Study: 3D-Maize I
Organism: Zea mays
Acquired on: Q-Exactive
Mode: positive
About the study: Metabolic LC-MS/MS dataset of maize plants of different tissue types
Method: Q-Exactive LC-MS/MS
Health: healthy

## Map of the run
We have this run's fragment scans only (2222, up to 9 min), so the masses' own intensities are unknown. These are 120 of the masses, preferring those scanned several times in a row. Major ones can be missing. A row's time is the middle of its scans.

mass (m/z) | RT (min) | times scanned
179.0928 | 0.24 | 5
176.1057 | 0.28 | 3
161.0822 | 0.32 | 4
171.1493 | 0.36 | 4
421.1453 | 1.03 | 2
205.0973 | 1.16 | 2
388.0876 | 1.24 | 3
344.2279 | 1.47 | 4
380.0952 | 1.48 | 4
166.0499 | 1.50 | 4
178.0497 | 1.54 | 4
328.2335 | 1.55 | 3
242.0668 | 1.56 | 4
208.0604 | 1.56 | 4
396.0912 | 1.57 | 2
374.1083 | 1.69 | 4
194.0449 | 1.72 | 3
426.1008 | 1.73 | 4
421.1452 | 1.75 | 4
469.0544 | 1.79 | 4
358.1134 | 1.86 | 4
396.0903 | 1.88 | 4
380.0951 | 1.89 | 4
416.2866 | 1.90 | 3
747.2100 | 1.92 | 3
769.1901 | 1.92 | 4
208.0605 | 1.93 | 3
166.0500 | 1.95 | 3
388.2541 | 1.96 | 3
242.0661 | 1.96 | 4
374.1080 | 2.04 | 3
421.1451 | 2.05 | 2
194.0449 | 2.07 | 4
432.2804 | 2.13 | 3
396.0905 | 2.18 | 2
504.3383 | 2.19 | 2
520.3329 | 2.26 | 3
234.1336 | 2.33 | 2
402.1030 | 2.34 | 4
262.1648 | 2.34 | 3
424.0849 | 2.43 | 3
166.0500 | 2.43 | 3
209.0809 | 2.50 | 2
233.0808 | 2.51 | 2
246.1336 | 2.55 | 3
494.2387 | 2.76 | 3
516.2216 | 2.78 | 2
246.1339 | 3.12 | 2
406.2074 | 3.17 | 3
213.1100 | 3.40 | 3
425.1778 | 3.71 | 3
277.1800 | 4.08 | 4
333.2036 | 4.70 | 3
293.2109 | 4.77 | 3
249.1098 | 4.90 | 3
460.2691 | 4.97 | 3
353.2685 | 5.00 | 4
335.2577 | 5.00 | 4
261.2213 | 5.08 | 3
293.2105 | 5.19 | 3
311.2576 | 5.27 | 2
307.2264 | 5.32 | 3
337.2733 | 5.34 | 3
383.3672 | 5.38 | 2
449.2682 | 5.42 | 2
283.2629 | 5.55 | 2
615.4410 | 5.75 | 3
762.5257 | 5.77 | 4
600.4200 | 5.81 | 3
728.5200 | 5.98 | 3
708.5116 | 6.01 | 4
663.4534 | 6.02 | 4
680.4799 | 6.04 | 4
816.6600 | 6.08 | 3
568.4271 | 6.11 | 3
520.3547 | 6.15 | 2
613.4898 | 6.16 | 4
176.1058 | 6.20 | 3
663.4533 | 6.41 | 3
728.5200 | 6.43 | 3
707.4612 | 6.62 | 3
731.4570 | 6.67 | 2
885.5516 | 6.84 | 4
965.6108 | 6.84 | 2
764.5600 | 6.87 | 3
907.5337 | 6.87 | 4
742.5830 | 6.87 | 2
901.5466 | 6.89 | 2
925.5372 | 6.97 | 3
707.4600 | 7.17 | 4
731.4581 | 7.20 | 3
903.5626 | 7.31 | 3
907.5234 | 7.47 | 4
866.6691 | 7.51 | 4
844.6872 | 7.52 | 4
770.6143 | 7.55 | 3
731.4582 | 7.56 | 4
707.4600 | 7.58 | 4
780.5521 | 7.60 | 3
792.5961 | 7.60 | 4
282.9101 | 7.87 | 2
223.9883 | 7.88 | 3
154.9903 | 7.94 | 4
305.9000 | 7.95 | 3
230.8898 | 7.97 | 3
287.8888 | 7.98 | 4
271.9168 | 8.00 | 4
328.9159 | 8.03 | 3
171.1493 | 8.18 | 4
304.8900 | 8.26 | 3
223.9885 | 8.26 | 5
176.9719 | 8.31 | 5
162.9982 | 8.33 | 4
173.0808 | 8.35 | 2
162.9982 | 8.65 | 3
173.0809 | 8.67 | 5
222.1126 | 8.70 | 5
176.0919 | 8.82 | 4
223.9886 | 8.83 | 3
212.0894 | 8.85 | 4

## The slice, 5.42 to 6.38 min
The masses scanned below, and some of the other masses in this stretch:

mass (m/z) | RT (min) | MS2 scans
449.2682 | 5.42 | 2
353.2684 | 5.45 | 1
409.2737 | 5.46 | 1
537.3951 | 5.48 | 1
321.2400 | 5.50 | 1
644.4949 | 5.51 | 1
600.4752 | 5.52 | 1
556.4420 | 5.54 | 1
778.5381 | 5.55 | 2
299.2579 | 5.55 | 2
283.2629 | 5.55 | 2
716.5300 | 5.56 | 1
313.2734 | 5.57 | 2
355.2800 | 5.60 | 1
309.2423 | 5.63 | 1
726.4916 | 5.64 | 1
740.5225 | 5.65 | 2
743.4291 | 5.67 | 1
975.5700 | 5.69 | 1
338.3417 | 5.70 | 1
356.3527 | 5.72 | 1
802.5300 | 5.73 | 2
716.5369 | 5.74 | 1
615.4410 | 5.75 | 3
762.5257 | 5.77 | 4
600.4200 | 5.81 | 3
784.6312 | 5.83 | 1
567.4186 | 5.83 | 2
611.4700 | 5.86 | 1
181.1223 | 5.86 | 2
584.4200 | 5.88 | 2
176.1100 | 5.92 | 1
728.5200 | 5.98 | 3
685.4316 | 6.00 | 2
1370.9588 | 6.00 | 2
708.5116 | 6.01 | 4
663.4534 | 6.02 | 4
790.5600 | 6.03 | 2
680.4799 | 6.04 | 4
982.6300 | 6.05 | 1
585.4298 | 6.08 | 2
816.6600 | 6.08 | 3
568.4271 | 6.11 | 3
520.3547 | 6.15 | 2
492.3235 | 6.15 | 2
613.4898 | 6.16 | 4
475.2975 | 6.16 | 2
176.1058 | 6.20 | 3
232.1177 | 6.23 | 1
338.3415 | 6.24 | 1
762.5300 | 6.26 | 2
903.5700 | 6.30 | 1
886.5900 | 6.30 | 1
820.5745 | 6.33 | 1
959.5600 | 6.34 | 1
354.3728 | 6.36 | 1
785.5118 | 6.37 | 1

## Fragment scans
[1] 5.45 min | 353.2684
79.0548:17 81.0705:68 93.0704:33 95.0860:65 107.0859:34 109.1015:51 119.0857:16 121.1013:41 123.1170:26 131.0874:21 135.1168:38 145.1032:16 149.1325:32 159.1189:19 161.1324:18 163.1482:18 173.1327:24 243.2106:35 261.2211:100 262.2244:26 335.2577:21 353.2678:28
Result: A weak lead: MG 18:3, C21H36O4, [M+H]+.
Peaks: 79.0548 C6H7+ | 81.0705 C6H9+ | 93.0704 C7H9+ | 95.0860 C7H11+ | 107.0859 C8H11+ | 109.1015 C8H13+ | 119.0857 C9H11+ | 121.1013 C9H13+ | 123.1170 C9H15+ | 135.1168 C10H15+ | 149.1325 C11H17+ | 161.1324 C12H17+ | 163.1482 C12H19+ | 173.1327 C13H17+ | 243.2106 C18H27+ | 261.2211 C18H29O+ | 335.2577 C21H35O3+ | 353.2678 C21H37O4+ (precursor)

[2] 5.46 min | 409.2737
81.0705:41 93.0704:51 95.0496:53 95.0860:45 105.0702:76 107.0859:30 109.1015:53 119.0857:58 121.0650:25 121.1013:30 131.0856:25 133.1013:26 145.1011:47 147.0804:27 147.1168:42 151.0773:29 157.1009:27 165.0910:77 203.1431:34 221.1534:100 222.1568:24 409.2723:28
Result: Ion C27H37O3+, likely [M+H]+ of C27H36O3; structure open.
Ranked candidates for C27H36O3 [M+H]+: Apo-10'-violaxanthal, CC(C=CC=O)=CC=CC=C(C)C=CC=C(C)C=CC12OC1(C)CC(O)CC2(C)C: 23% | CC(C=CC=O)=CC=CC=C(C)C=CC=C(C)C1C=C2C(C)(C)CC(O)CC2(C)O1 (in silico): 5% | CC(=O)CCCC(C)(C)C(=O)C=CC(C)=CC=CC(C)=CC=CC=C(C)C=CC=O: 3% | not listed: 69%
Peaks: 81.0705 C6H9+ | 93.0704 C7H9+ | 95.0496 C6H7O+ | 95.0860 C7H11+ | 105.0702 C8H9+ | 107.0859 C8H11+ | 109.1015 C8H13+ | 119.0857 C9H11+ | 121.0650 C8H9O+ | 121.1013 C9H13+ | 131.0856 C10H11+ | 133.1013 C10H13+ | 145.1011 C11H13+ | 147.0804 C10H11O+ | 147.1168 C11H15+ | 157.1009 C12H13+ | 165.0910 C10H13O2+ | 203.1431 C14H19O+ | 221.1534 C14H21O2+ | 409.2723 C27H37O3+ (precursor)

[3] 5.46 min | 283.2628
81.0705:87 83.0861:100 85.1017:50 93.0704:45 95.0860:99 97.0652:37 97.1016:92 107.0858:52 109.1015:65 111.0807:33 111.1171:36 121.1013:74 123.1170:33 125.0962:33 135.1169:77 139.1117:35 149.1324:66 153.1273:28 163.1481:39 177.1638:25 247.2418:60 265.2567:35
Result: Ion C18H35O2+, likely [M+H]+ of C18H34O2; structure open.
Peaks: 81.0705 C6H9+ | 83.0861 C6H11+ | 85.1017 C6H13+ | 93.0704 C7H9+ | 95.0860 C7H11+ | 97.0652 C6H9O+ | 97.1016 C7H13+ | 107.0858 C8H11+ | 109.1015 C8H13+ | 111.0807 C7H11O+ | 111.1171 C8H15+ | 121.1013 C9H13+ | 123.1170 C9H15+ | 125.0962 C8H13O+ | 135.1169 C10H15+ | 139.1117 C9H15O+ | 149.1324 C11H17+ | 153.1273 C10H17O+ | 247.2418 C18H31+

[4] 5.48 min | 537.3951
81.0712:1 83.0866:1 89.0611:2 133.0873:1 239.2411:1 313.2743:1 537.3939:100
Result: Tentative composition C35H53O4+. This scan alone may not settle the call.

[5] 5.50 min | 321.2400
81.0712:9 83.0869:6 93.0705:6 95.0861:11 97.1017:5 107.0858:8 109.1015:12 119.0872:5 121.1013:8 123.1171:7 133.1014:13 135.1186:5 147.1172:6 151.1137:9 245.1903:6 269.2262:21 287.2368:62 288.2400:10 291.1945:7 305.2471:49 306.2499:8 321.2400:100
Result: Tentative composition C18H34NaO3+.

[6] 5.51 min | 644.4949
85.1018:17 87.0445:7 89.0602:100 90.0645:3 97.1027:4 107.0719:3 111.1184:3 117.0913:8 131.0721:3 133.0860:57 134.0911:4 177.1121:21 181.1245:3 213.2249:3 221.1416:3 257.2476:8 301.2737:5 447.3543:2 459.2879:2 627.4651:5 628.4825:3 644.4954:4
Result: [M+NH4]+ of C32H66O11; a weak lead is CCCCCCCCCCCCOCCOCCOCCOCCOCCOCCOCCOCCOCCOCCO or something close to it.
Peaks: 85.1018 C6H13+ | 87.0445 C4H7O2+ | 89.0602 C4H9O2+ | 117.0913 C6H13O2+ | 133.0860 C6H13O3+ | 177.1121 C8H17O4+ | 257.2476 C16H33O2+ | 301.2737 C18H37O3+ | 644.4954 C32H70NO11+ (precursor)

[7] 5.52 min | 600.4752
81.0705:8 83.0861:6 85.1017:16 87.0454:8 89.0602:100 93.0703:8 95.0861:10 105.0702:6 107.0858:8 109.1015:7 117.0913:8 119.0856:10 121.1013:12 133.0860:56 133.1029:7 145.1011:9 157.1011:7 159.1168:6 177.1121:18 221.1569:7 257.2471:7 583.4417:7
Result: Low-mass fragments fit 159.1168 C12H15+, 157.1011 C12H13+, 145.1011 C11H13+, 121.1013 C9H13+, 119.0856 C9H11+, 117.0913 C6H13O2+, 109.1015 C8H13+, 107.0858 C8H11+, 105.0702 C8H9+, 95.0861 C7H11+, 93.0703 C7H9+, 89.0602 C4H9O2+, 85.1017 C6H13+, 83.0861 C6H11+, 81.0705 C6H9+. Possible markers: 89.0602 (polyethylene glycol unit). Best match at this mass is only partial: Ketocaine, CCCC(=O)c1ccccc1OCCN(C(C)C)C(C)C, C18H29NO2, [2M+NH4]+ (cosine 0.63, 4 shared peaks).

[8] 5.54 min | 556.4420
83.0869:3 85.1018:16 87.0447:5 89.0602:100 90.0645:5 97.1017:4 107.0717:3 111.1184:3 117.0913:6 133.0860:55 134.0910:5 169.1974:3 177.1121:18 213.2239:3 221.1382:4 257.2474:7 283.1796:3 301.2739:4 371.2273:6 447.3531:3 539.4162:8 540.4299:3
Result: [M+NH4]+ of C28H58O9; a weak lead is Octaethylene glycol monododecyl ether, CCCCCCCCCCCCOCCOCCOCCOCCOCCOCCOCCOCCO or something close to it.
Peaks: 85.1018 C6H13+ | 87.0447 C4H7O2+ | 89.0602 C4H9O2+ | 117.0913 C6H13O2+ | 133.0860 C6H13O3+ | 177.1121 C8H17O4+ | 257.2474 C16H33O2+ | 301.2739 C18H37O3+ | 371.2273 C16H35O9+ | 539.4162 C28H59O9+

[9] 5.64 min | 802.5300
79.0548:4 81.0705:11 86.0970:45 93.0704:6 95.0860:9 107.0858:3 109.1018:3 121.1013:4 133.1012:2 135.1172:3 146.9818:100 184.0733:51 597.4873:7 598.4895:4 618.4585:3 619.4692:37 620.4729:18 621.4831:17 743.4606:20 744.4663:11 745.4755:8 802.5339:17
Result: Neutral losses: C3H9N to 743.4606. Low-mass fragments fit 95.0860 C7H11+, 93.0704 C7H9+, 86.0970 C5H12N+, 81.0705 C6H9+.

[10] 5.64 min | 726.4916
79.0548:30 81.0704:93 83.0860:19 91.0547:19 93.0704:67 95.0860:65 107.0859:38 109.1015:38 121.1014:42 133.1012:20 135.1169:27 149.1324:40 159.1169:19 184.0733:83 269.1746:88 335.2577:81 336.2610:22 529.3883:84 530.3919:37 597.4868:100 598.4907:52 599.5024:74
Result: Low-mass fragments fit 159.1169 C12H15+, 149.1324 C11H17+, 135.1169 C10H15+, 133.1012 C10H13+, 121.1014 C9H13+, 109.1015 C8H13+, 107.0859 C8H11+, 95.0860 C7H11+, 93.0704 C7H9+, 91.0547 C7H7+, 83.0860 C6H11+, 81.0704 C6H9+, 79.0548 C6H7+. Possible markers: 91.0547 (benzyl or tropylium). Candidate ion formulas, none certain: C41H69NNaO8+ 0.13.

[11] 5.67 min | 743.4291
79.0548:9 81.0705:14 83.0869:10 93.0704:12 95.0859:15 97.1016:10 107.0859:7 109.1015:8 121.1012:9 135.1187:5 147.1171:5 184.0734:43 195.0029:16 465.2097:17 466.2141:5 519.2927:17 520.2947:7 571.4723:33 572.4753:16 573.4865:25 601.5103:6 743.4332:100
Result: Low-mass fragments fit 147.1171 C11H15+, 121.1012 C9H13+, 109.1015 C8H13+, 107.0859 C8H11+, 97.1016 C7H13+, 95.0859 C7H11+, 93.0704 C7H9+, 81.0705 C6H9+, 79.0548 C6H7+.

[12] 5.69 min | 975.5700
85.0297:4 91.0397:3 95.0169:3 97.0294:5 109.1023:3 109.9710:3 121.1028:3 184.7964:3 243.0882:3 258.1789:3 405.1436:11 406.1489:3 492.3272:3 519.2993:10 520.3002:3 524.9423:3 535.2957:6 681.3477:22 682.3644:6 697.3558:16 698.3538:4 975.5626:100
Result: Low-mass fragments fit 97.0294 C5H5O2+, 91.0397 C3H7O3+.

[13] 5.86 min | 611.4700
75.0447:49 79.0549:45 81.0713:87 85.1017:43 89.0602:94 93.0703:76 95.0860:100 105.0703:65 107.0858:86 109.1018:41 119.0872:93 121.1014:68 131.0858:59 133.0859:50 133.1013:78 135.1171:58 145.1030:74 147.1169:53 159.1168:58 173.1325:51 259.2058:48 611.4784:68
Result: Low-mass fragments fit 173.1325 C13H17+, 159.1168 C12H15+, 147.1169 C11H15+, 135.1171 C10H15+, 133.1013 C10H13+, 131.0858 C10H11+, 121.1014 C9H13+, 109.1018 C8H13+, 107.0858 C8H11+, 105.0703 C8H9+, 95.0860 C7H11+, 93.0703 C7H9+, 89.0602 C4H9O2+, 85.1017 C6H13+, 79.0549 C6H7+, 75.0447 C3H7O2+. Possible markers: 89.0602 (polyethylene glycol unit).

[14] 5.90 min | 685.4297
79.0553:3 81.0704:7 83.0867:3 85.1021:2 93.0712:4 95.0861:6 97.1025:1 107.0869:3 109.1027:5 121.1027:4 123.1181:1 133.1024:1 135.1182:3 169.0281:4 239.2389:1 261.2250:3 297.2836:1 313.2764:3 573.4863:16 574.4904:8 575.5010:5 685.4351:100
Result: Low-mass fragments fit 95.0861 C7H11+, 85.1021 C6H13+, 81.0704 C6H9+.

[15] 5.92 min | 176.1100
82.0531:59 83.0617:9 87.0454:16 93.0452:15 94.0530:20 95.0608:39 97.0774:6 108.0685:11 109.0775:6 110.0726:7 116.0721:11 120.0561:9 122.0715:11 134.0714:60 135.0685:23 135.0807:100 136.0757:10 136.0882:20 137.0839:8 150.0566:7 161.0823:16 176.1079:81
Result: Not annotated.

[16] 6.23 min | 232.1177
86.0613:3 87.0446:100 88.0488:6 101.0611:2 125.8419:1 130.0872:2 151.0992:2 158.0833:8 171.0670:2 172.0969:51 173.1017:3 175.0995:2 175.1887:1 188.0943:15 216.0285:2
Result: [M+H]+ of C10H17NO5; best candidate, uncertain: 2-[acetyl(2-acetyloxyethyl)amino]ethyl acetate, CC(=O)OCCN(CCOC(C)=O)C(C)=O. Another ion of the same compound would help confirm this.
Peaks: 87.0446 C4H7O2+ | 172.0969 C8H14NO3+

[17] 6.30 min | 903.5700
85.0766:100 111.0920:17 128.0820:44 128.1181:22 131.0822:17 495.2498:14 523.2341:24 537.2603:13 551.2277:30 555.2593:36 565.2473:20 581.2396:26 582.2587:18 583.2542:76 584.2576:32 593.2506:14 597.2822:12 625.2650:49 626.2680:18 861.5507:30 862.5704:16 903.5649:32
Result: Low-mass fragments fit 131.0822 C5H11N2O2+, 128.1181 C6H14N3+, 128.0820 C5H10N3O+, 111.0920 C6H11N2+, 85.0766 C4H9N2+.

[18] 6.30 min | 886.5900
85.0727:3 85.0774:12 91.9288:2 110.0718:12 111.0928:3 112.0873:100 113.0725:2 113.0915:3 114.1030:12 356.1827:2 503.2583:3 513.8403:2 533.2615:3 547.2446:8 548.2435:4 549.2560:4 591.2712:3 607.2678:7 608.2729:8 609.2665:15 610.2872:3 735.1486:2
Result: Low-mass fragments fit 114.1030 C5H12N3+, 112.0873 C5H10N3+, 110.0718 C5H8N3+.

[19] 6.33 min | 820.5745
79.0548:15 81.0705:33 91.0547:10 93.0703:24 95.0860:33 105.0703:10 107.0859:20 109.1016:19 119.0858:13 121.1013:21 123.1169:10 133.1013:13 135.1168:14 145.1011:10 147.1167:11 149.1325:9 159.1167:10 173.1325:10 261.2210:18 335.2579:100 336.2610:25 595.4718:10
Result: Low-mass fragments fit 173.1325 C13H17+, 159.1167 C12H15+, 149.1325 C11H17+, 147.1167 C11H15+, 145.1011 C11H13+, 135.1168 C10H15+, 133.1013 C10H13+, 123.1169 C9H15+, 121.1013 C9H13+, 119.0858 C9H11+, 109.1016 C8H13+, 107.0859 C8H11+, 105.0703 C8H9+, 95.0860 C7H11+, 93.0703 C7H9+, 91.0547 C7H7+, 81.0705 C6H9+, 79.0548 C6H7+.

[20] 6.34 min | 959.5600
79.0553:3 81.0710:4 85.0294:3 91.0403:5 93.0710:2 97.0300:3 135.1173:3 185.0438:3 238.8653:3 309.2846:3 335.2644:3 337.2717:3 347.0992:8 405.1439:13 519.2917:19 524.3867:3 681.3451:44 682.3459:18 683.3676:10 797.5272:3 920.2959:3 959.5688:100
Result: Low-mass fragments fit 135.1173 C10H15+, 85.0294 C4H5O2+.

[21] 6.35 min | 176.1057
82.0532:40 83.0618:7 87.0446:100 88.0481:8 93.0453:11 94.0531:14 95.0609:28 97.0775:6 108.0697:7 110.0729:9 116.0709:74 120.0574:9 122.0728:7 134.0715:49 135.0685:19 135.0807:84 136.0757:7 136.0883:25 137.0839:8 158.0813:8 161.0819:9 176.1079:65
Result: Tentative composition C11H14NO+.

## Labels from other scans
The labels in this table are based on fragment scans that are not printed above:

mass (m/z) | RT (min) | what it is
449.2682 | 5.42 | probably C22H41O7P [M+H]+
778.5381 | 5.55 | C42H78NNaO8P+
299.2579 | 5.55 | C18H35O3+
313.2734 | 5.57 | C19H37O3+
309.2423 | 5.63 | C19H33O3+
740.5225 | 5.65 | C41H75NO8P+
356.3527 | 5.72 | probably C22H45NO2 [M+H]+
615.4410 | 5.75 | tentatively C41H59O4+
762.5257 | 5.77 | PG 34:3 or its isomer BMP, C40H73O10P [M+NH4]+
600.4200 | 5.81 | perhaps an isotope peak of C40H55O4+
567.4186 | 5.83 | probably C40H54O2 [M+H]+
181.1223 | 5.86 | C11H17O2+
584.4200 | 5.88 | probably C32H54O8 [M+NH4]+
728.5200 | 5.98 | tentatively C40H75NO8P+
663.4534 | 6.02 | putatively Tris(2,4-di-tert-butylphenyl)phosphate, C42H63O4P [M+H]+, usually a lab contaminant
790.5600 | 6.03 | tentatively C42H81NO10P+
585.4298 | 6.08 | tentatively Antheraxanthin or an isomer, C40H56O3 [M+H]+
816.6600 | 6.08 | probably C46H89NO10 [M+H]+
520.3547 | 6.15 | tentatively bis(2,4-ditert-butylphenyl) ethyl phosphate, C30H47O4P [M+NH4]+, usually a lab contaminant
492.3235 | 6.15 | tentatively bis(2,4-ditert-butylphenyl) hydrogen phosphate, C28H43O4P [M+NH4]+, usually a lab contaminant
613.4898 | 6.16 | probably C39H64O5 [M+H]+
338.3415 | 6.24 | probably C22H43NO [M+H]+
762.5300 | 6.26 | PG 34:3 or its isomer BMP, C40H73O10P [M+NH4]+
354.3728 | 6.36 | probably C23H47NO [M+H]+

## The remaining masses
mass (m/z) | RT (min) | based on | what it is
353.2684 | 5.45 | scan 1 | tentatively MG 18:3, C21H36O4 [M+H]+
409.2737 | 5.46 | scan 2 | probably C27H36O3 [M+H]+
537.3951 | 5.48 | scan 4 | tentatively C35H53O4+
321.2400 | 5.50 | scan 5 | tentatively C18H34NaO3+
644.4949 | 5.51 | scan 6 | tentatively CCCCCCCCCCCCOCCOCCOCCOCCOCCOCCOCCOCCOCCOCCO or an isomer, C32H66O11 [M+NH4]+, usually a lab contaminant
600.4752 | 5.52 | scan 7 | unlabelled
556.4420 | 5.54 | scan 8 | tentatively Octaethylene glycol monododecyl ether or an isomer, C28H58O9 [M+NH4]+, usually a lab contaminant
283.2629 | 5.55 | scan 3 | probably C18H34O2 [M+H]+
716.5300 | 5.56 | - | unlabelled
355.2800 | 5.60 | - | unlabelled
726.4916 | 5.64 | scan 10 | unlabelled
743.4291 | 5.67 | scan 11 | unlabelled
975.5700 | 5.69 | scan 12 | unlabelled
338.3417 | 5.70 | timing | probably [M+H-H2O]+ of the molecule that gives 356.3527 (C22H45NO2)
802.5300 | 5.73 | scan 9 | unlabelled
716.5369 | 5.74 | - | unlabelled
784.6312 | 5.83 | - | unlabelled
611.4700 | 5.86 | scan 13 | unlabelled
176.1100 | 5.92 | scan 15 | unlabelled
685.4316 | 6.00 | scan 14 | unlabelled
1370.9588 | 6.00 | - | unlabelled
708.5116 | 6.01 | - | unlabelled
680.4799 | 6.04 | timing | probably [M+NH4]+ of the molecule that gives 663.4534 (putatively Tris(2,4-di-tert-butylphenyl)phosphate), usually a lab contaminant
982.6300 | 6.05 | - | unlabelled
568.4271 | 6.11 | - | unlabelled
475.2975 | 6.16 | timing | probably [M+H]+ of the molecule that gives 492.3235 (C28H43O4P), usually a lab contaminant
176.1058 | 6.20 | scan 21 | tentatively C11H14NO+
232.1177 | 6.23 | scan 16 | tentatively 2-[acetyl(2-acetyloxyethyl)amino]ethyl acetate, C10H17NO5 [M+H]+, usually a lab contaminant
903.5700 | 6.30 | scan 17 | unlabelled
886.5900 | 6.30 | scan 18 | unlabelled
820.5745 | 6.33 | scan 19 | unlabelled
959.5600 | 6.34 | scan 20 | unlabelled
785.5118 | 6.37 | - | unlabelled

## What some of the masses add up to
- At 5.72 min, 2 masses probably come from one molecule, C22H45NO2: 356.3527 [M+H]+ and 338.3417 [M+H-H2O]+.
- At 6.02 min, 2 masses probably come from one molecule, putatively Tris(2,4-di-tert-butylphenyl)phosphate (C42H63O4P), usually a lab contaminant: 663.4534 [M+H]+ and 680.4799 [M+NH4]+.
- At 6.15 min, 2 masses probably come from one molecule, tentatively bis(2,4-ditert-butylphenyl) hydrogen phosphate (C28H43O4P), usually a lab contaminant: 492.3235 [M+NH4]+ and 475.2975 [M+H]+.